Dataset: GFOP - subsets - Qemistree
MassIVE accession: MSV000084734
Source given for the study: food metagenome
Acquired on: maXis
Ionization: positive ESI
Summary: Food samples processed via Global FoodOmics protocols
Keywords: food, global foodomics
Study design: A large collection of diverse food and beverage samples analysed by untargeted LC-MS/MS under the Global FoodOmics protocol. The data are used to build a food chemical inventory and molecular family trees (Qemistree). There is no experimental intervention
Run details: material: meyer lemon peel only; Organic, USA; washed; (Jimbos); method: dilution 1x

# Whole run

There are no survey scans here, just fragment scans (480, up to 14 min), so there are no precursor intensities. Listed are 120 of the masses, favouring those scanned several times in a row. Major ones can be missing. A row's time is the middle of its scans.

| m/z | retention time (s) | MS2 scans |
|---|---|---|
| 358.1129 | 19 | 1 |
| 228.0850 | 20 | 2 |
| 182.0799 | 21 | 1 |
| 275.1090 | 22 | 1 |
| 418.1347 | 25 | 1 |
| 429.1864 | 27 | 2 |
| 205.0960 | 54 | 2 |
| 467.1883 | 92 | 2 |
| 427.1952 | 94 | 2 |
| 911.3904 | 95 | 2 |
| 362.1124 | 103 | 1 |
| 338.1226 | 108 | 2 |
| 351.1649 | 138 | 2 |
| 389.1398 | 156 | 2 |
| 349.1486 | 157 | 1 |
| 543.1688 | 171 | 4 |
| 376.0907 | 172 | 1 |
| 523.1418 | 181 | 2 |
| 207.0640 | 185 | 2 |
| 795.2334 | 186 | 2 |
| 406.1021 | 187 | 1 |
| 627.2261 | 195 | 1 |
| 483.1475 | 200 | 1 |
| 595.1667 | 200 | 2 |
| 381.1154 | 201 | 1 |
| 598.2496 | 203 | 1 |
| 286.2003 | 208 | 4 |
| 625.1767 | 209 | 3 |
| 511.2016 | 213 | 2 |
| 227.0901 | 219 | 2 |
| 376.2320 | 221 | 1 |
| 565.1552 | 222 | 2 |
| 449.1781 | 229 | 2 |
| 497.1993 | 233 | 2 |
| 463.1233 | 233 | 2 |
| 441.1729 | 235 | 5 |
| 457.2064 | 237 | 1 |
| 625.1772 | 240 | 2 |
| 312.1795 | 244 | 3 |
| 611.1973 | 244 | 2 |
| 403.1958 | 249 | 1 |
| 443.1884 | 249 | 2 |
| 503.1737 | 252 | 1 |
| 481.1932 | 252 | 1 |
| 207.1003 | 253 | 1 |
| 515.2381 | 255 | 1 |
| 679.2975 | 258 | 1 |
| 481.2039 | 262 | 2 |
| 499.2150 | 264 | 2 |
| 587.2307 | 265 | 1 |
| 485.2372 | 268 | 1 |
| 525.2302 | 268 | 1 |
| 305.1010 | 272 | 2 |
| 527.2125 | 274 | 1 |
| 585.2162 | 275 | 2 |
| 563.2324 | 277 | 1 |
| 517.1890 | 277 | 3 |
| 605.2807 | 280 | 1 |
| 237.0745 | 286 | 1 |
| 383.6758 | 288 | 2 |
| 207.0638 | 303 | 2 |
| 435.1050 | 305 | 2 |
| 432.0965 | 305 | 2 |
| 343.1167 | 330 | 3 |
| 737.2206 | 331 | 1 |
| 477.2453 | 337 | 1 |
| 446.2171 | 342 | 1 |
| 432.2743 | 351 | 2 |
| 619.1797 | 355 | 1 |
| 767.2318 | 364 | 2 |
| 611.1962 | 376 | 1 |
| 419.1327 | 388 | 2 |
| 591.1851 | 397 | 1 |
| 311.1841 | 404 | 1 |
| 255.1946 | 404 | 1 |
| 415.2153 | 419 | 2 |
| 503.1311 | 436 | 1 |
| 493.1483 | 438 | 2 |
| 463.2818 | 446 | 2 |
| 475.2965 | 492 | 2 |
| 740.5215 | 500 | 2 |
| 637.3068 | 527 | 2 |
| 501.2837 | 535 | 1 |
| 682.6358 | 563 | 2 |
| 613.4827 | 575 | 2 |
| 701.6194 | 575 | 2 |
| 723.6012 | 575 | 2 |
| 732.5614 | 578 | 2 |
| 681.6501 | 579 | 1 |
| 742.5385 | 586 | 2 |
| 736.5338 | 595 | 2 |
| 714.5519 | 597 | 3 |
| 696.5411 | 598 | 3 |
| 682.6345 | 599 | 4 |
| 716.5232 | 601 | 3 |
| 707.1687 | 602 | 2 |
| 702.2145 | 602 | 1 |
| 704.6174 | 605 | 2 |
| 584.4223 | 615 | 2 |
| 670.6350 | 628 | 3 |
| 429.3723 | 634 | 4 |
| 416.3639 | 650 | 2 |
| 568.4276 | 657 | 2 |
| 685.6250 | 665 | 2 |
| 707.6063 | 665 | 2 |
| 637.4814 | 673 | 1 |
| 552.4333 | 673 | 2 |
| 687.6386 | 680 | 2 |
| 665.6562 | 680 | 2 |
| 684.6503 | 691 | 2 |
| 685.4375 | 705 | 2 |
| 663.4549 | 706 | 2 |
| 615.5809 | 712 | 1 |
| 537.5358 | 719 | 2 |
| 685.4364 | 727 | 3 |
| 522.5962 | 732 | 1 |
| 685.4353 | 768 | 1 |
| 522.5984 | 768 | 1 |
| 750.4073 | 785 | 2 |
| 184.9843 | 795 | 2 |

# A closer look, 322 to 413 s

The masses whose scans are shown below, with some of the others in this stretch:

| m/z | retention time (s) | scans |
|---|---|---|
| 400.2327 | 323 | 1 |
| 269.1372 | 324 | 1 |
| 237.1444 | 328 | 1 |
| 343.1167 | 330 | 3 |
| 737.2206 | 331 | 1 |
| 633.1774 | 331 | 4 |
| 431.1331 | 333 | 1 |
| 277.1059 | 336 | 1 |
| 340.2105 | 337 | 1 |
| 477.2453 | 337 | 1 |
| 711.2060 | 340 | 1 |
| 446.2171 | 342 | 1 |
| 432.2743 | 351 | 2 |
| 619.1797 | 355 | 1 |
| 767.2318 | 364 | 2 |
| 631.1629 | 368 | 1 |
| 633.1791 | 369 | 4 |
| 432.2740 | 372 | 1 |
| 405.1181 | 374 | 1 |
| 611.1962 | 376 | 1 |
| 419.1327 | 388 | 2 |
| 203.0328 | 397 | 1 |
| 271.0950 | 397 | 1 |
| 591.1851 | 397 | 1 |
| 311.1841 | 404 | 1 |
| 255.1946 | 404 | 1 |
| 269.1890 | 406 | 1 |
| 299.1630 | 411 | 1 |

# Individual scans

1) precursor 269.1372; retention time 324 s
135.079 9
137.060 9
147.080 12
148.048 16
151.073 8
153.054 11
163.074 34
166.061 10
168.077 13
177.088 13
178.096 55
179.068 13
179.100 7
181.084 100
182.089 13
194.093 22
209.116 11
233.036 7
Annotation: Tentatively 3-(3,4,5-trimethoxyphenyl)propyl acetate, COc1cc(CCCOC(C)=O)cc(OC)c1OC (C14H20O5, [M+H]+). Confidence 0.61.
Structure candidates for C14H20O5 [M+H]+, most likely first: 3-(3,4,5-trimethoxyphenyl)propyl acetate, COc1cc(CCCOC(C)=O)cc(OC)c1OC 0.61; CCC(OC(C)=O)c1cc(OC)c(OC)c(OC)c1 0.03; none of these 0.36
Peaks: 135.079 = C9H11O+; 137.060 = C8H9O2+; 147.080 = C10H11O+; 151.073 = C9H11O2+; 153.054 = C8H9O3+; 163.074 = C10H11O2+; 177.088 = C11H13O2+ (loss of C3H8O3); 179.068 = C10H11O3+ (loss of C4H10O2); 181.084 = C10H13O3+ (loss of C4H8O2); 209.116 = C12H17O3+ (loss of C2H4O2)

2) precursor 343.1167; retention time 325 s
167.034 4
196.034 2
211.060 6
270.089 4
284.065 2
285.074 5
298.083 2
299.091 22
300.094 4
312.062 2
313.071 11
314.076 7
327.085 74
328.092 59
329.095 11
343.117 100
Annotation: C19H18O6, [M+H]+: 5,7,3',4'-Tetramethoxyflavone or an isomer (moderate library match). COc1cc(OC)c2c(=O)cc(-c3ccc(OC)c(OC)c3)oc2c1. (Phenylpropanoids and polyketides / Flavonoids).
Peaks: 167.034 = C8H7O4+; 299.091 = C17H15O5+ (loss of C2H4O); 313.071 = C17H13O6+ (loss of C2H6); 327.085 = C18H15O6+ (loss of CH4); 343.117 = C19H19O6+ (precursor)

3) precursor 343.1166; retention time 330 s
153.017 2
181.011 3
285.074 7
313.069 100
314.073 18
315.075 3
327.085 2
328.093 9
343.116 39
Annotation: [M+H]+, C19H18O6, COc1ccc(-c2cc(=O)c3c(OC)cc(OC)c(OC)c3o2)cc1, 6-Demethoxytangeretin [level 2]. Class: Phenylpropanoids and polyketides / Flavonoids.
Peaks: 153.017 = C7H5O4+; 181.011 = C8H5O5+; 285.074 = C16H13O5+ (loss of C3H6O); 313.069 = C17H13O6+ (loss of C2H6); 327.085 = C18H15O6+ (loss of CH4); 343.116 = C19H19O6+ (precursor)

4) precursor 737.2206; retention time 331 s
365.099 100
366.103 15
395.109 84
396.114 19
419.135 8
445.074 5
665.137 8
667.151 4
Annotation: Candidate ion formulas, none certain: C34H41O18+, score 0.22. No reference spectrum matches.

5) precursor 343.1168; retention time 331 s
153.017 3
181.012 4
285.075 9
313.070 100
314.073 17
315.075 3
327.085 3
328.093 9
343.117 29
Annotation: Putatively 6-Demethoxytangeretin (C19H18O6, [M+H]+): COc1ccc(-c2cc(=O)c3c(OC)cc(OC)c(OC)c3o2)cc1. Class: Phenylpropanoids and polyketides / Flavonoids.
Peaks: 153.017 = C7H5O4+; 181.012 = C8H5O5+; 285.075 = C16H13O5+ (loss of C3H6O); 313.070 = C17H13O6+ (loss of C2H6); 327.085 = C18H15O6+ (loss of CH4); 343.117 = C19H19O6+ (precursor)

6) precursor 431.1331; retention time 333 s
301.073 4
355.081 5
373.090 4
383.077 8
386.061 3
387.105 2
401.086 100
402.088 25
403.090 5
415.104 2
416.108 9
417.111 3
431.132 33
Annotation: Likely formula C22H22O9 ([M+H]+, ion C22H23O9+). Confidence 0.99.
Structure candidates for C22H22O9 [M+H]+, most likely first: COc1ccc2c(c1OC)COc1c-2oc2c(OC)c(OC)c(OC)c(OC)c2c1=O 0.25; COc1cc2c(cc1OC)-c1oc3c(OC)c(OC)c(OC)c(OC)c3c(=O)c1OC2 0.07; none of these 0.68
Peaks: 355.081 = C19H15O7+ (loss of C3H8O2); 383.077 = C20H15O8+; 401.086 = C20H17O9+ (loss of C2H6); 431.132 = C22H23O9+ (precursor)

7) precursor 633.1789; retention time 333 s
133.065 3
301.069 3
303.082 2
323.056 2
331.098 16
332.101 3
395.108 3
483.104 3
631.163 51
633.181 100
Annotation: Composition C28H34NaO15+; not identified further.

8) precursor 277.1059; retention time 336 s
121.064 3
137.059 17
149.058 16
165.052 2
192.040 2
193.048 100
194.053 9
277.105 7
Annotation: Likely formula C15H16O5 ([M+H]+, ion C15H17O5+). Confidence 0.97. Class: Coumarins and derivatives.
Structure candidates for C15H16O5 [M+H]+, most likely first: 7-(2-hydroxy-3-methylbut-3-enoxy)-6-methoxychromen-2-one, C=C(C)C(O)COc1cc2oc(=O)ccc2cc1OC 0.07; 7-[(3,3-dimethyloxiran-2-yl)methoxy]-6-methoxychromen-2-one, COc1cc2ccc(=O)oc2cc1OCC1OC1(C)C 0.04; none of these 0.89
Peaks: 137.059 = C8H9O2+; 149.058 = C9H9O2+; 193.048 = C10H9O4+ (loss of C5H8O); 277.105 = C15H17O5+ (precursor)

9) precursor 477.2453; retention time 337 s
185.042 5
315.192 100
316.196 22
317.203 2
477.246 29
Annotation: Likely formula C24H38O8 ([M+Na]+, ion C24H38NaO8+). Confidence 0.99.

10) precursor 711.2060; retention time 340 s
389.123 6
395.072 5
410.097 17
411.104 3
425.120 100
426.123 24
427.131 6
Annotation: Candidate ion formulas, none certain: C32H39O18+, score 0.29; C30H40NaO18+, score 0.13. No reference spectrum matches.

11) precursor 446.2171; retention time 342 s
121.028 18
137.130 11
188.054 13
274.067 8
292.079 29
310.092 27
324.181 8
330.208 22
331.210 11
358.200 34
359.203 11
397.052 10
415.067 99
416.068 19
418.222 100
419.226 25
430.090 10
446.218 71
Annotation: Mass differences fit CO to 418.222. No formula scored well. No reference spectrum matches.

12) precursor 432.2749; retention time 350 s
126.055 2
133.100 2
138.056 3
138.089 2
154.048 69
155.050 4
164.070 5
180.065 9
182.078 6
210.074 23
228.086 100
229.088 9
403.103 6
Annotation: Candidate ion formulas, none certain: C25H38NO5+, score 0.49; C22H42NO5S+, score 0.21. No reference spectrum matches.

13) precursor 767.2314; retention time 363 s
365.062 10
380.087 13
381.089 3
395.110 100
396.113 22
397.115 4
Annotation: Composition C40H40NaO14+; not identified further. Confidence 1.00. Class: Flavonoids.

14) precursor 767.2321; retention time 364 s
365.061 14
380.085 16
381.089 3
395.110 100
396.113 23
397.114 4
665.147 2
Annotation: Composition C40H40NaO14+; not identified further. Confidence 1.00. Class: Flavonoids.

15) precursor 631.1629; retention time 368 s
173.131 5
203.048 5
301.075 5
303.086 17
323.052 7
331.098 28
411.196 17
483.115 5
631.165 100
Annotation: Likely Diosmin, COc1ccc(-c2cc(=O)c3c(O)cc(OC4OC(COC5OC(C)C(O)C(O)C5O)C(O)C(O)C4O)cc3o2)cc1O or a close isomer (C28H32O15, [M+Na]+). Confidence 0.83. Class: Flavonoids.
Peaks: 173.131 = C13H17+; 301.075 = C9H17O11+; 303.086 = C16H15O6+; 483.115 = C21H23O13+; 631.165 = C28H32NaO15+ (precursor)

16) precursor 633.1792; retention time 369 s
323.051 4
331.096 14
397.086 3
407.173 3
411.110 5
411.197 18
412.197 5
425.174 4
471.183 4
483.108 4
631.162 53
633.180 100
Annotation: Best ion formula, uncertain: C28H34NaO15+.

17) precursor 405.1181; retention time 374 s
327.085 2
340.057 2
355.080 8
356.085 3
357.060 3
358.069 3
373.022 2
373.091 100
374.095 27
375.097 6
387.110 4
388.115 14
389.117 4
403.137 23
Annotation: Likely formula C20H20O9 ([M+H]+, ion C20H21O9+). Confidence 0.94. Class: Flavonoids.
Peaks: 355.080 = C19H15O7+; 373.091 = C19H17O8+ (loss of CH4O)

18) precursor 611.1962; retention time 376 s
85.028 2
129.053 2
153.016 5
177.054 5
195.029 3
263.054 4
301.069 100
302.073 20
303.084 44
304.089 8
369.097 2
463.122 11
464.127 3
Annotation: Likely Hesperidin, COc1ccc(C2CC(=O)c3c(O)cc(OC4OC(COC5OC(C)C(O)C(O)C5O)C(O)C(O)C4O)cc3O2)cc1O or a close isomer (C28H34O15, [M+H]+). Confidence 0.88. Class: Flavonoids.
Structure candidates for C28H34O15 [M+H]+, most likely first: Hesperidin, COc1ccc(C2CC(=O)c3c(O)cc(OC4OC(COC5OC(C)C(O)C(O)C5O)C(O)C(O)C4O)cc3O2)cc1O 0.21; Neohesperidin, COc1ccc(C2CC(=O)c3c(O)cc(OC4OC(CO)C(O)C(O)C4OC4OC(C)C(O)C(O)C4O)cc3O2)cc1O 0.11; none of these 0.68
Peaks: 153.016 = C7H5O4+; 177.054 = C10H9O3+; 301.069 = C16H13O6+; 303.084 = C16H15O6+; 463.122 = C22H23O11+

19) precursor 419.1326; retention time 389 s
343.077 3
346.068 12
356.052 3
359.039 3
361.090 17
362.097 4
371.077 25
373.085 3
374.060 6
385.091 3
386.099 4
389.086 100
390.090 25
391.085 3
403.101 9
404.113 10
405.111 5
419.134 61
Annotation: Tentatively 7-Hydroxy-3,3',4',5,6,8-hexamethoxyflavone, COc1ccc(-c2oc3c(OC)c(O)c(OC)c(OC)c3c(=O)c2OC)cc1OC or a related isomer (C21H22O9, [M+H]+). Confidence 0.53. Class: Flavonoids.
Peaks: 361.090 = C18H17O8+ (loss of C3H6O); 371.077 = C19H15O8+; 389.086 = C19H17O9+ (loss of C2H6); 403.101 = C20H19O9+ (loss of CH4); 405.111 = C20H21O9+ (loss of CH2); 419.134 = C21H23O9+ (precursor)

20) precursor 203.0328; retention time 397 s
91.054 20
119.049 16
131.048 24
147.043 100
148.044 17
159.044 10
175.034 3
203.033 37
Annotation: Composition C11H7O4+; not identified further. Confidence 1.00. Class: Coumarins and derivatives.
Peaks: 119.049 = C8H7O+ (loss of C3O3); 131.048 = C9H7O+ (loss of C2O3); 147.043 = C9H7O2+ (loss of C2O2); 159.044 = C10H7O2+ (loss of CO2); 203.033 = C11H7O4+ (precursor)

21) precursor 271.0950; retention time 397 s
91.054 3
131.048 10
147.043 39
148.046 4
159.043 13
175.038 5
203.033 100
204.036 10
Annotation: Tentatively Imperatorin, CC(C)=CCOc1c2occc2cc2ccc(=O)oc12 (C16H14O4, [M+H]+). Confidence 0.61. Class: Coumarins and derivatives.
Structure candidates for C16H14O4 [M+H]+, most likely first: Imperatorin, CC(C)=CCOc1c2occc2cc2ccc(=O)oc12 0.61; isoimperatorin, CC(C)=CCOc1c2ccoc2cc2oc(=O)ccc12 0.09; 9-(2-methylbut-3-en-2-yloxy)furo[3,2-g]chromen-7-one, C=CC(C)(C)Oc1c2occc2cc2ccc(=O)oc12 0.09; none of these 0.21
Peaks: 131.048 = C9H7O+; 147.043 = C9H7O2+; 159.043 = C10H7O2+; 175.038 = C10H7O3+ (loss of C6H8O); 203.033 = C11H7O4+ (loss of C5H8)

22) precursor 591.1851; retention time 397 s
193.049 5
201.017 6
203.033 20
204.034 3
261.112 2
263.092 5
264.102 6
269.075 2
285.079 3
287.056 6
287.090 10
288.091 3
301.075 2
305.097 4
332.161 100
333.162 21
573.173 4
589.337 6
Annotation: Candidate ion formulas, none certain: C20H35N2O18+, score 0.30. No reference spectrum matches.

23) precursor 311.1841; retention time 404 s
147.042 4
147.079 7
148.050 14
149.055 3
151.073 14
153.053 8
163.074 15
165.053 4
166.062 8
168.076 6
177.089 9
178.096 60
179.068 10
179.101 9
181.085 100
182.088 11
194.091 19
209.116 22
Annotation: Likely formula C17H26O5 ([M+H]+, ion C17H27O5+). Confidence 0.96.
Structure candidates for C17H26O5 [M+H]+, most likely first: COc1cc(CCCOC(=O)CC(C)C)cc(OC)c1OC (in silico) 0.13; CCC(C)C(=O)OCCCc1cc(OC)c(OC)c(OC)c1 (in silico) 0.04; none of these 0.83
Peaks: 147.079 = C10H11O+; 151.073 = C9H11O2+; 153.053 = C8H9O3+; 163.074 = C10H11O2+; 165.053 = C9H9O3+; 177.089 = C11H13O2+; 179.068 = C10H11O3+; 181.085 = C10H13O3+; 209.116 = C12H17O3+

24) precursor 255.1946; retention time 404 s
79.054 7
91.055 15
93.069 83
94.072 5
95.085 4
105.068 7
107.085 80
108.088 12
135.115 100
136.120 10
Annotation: Likely formula C15H26O3 ([M+H]+, ion C15H27O3+). Confidence 0.83.
Peaks: 79.054 = C6H7+; 91.055 = C7H7+; 93.069 = C7H9+; 105.068 = C8H9+; 107.085 = C8H11+; 135.115 = C10H15+

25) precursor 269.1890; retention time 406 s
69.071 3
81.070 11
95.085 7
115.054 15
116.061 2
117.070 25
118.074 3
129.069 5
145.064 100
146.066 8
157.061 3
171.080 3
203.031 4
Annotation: Composition C19H25O+; not identified further. Confidence 0.97.
Peaks: 81.070 = C6H9+; 95.085 = C7H11+; 115.054 = C9H7+; 117.070 = C9H9+; 129.069 = C10H9+; 145.064 = C10H9O+

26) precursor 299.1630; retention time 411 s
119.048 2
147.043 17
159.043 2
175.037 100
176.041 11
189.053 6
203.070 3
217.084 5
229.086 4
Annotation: Putatively 8-geranylumbelliferone (C19H22O3, [M+H]+): CC(C)=CCCC(C)=CCc1c(O)ccc2ccc(=O)oc12. (Prenol lipids).
Peaks: 119.048 = C8H7O+; 147.043 = C9H7O2+; 159.043 = C10H7O2+; 175.037 = C10H7O3+ (piece *Cc1c(O)ccc2ccc(=O)oc12); 189.053 = C11H9O3+; 203.070 = C12H11O3+ (loss of C7H12); 217.084 = C13H13O3+ (piece *C(C)=CCc1c(O)ccc2ccc(=O)oc12); 229.086 = C14H13O3+ (piece *CC(C)=CCc1c(O)ccc2ccc(=O)oc12)

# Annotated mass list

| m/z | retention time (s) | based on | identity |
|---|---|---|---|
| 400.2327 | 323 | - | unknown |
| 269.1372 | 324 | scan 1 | tentatively 3-(3,4,5-trimethoxyphenyl)propyl acetate, C14H20O5 [M+H]+ |
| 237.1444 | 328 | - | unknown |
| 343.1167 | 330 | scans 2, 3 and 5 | putatively 6-Demethoxytangeretin, C19H18O6 [M+H]+ |
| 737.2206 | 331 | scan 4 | unknown |
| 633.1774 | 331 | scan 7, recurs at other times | probably C28H34NaO15+ (perhaps background, or a peak's tail) |
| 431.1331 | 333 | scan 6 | probably C22H22O9 [M+H]+ |
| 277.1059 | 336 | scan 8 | probably C15H16O5 [M+H]+ |
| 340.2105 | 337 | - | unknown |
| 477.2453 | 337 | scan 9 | probably C24H38O8 [M+Na]+ |
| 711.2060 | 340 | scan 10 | unknown |
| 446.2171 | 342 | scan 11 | unknown |
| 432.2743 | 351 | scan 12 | unknown |
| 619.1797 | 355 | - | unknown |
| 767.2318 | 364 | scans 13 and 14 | C40H40NaO14+ |
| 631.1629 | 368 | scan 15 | likely Diosmin or an isomer, C28H32O15 [M+Na]+ |
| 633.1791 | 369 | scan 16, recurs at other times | tentatively C28H34NaO15+ (perhaps background, or a peak's tail) |
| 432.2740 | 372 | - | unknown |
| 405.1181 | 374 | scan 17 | probably C20H20O9 [M+H]+ |
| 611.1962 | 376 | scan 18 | likely Hesperidin or an isomer, C28H34O15 [M+H]+ |
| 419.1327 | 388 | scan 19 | tentatively 7-Hydroxy-3,3',4',5,6,8-hexamethoxyflavone or an isomer, C21H22O9 [M+H]+ |
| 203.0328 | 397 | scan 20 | C11H7O4+ |
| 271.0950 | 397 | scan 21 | tentatively Imperatorin, C16H14O4 [M+H]+ |
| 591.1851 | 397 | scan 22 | unknown |
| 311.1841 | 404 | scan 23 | probably C17H26O5 [M+H]+ |
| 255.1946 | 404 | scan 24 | probably C15H26O3 [M+H]+ |
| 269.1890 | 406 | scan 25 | C19H25O+ |
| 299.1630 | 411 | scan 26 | putatively 8-geranylumbelliferone, C19H22O3 [M+H]+ |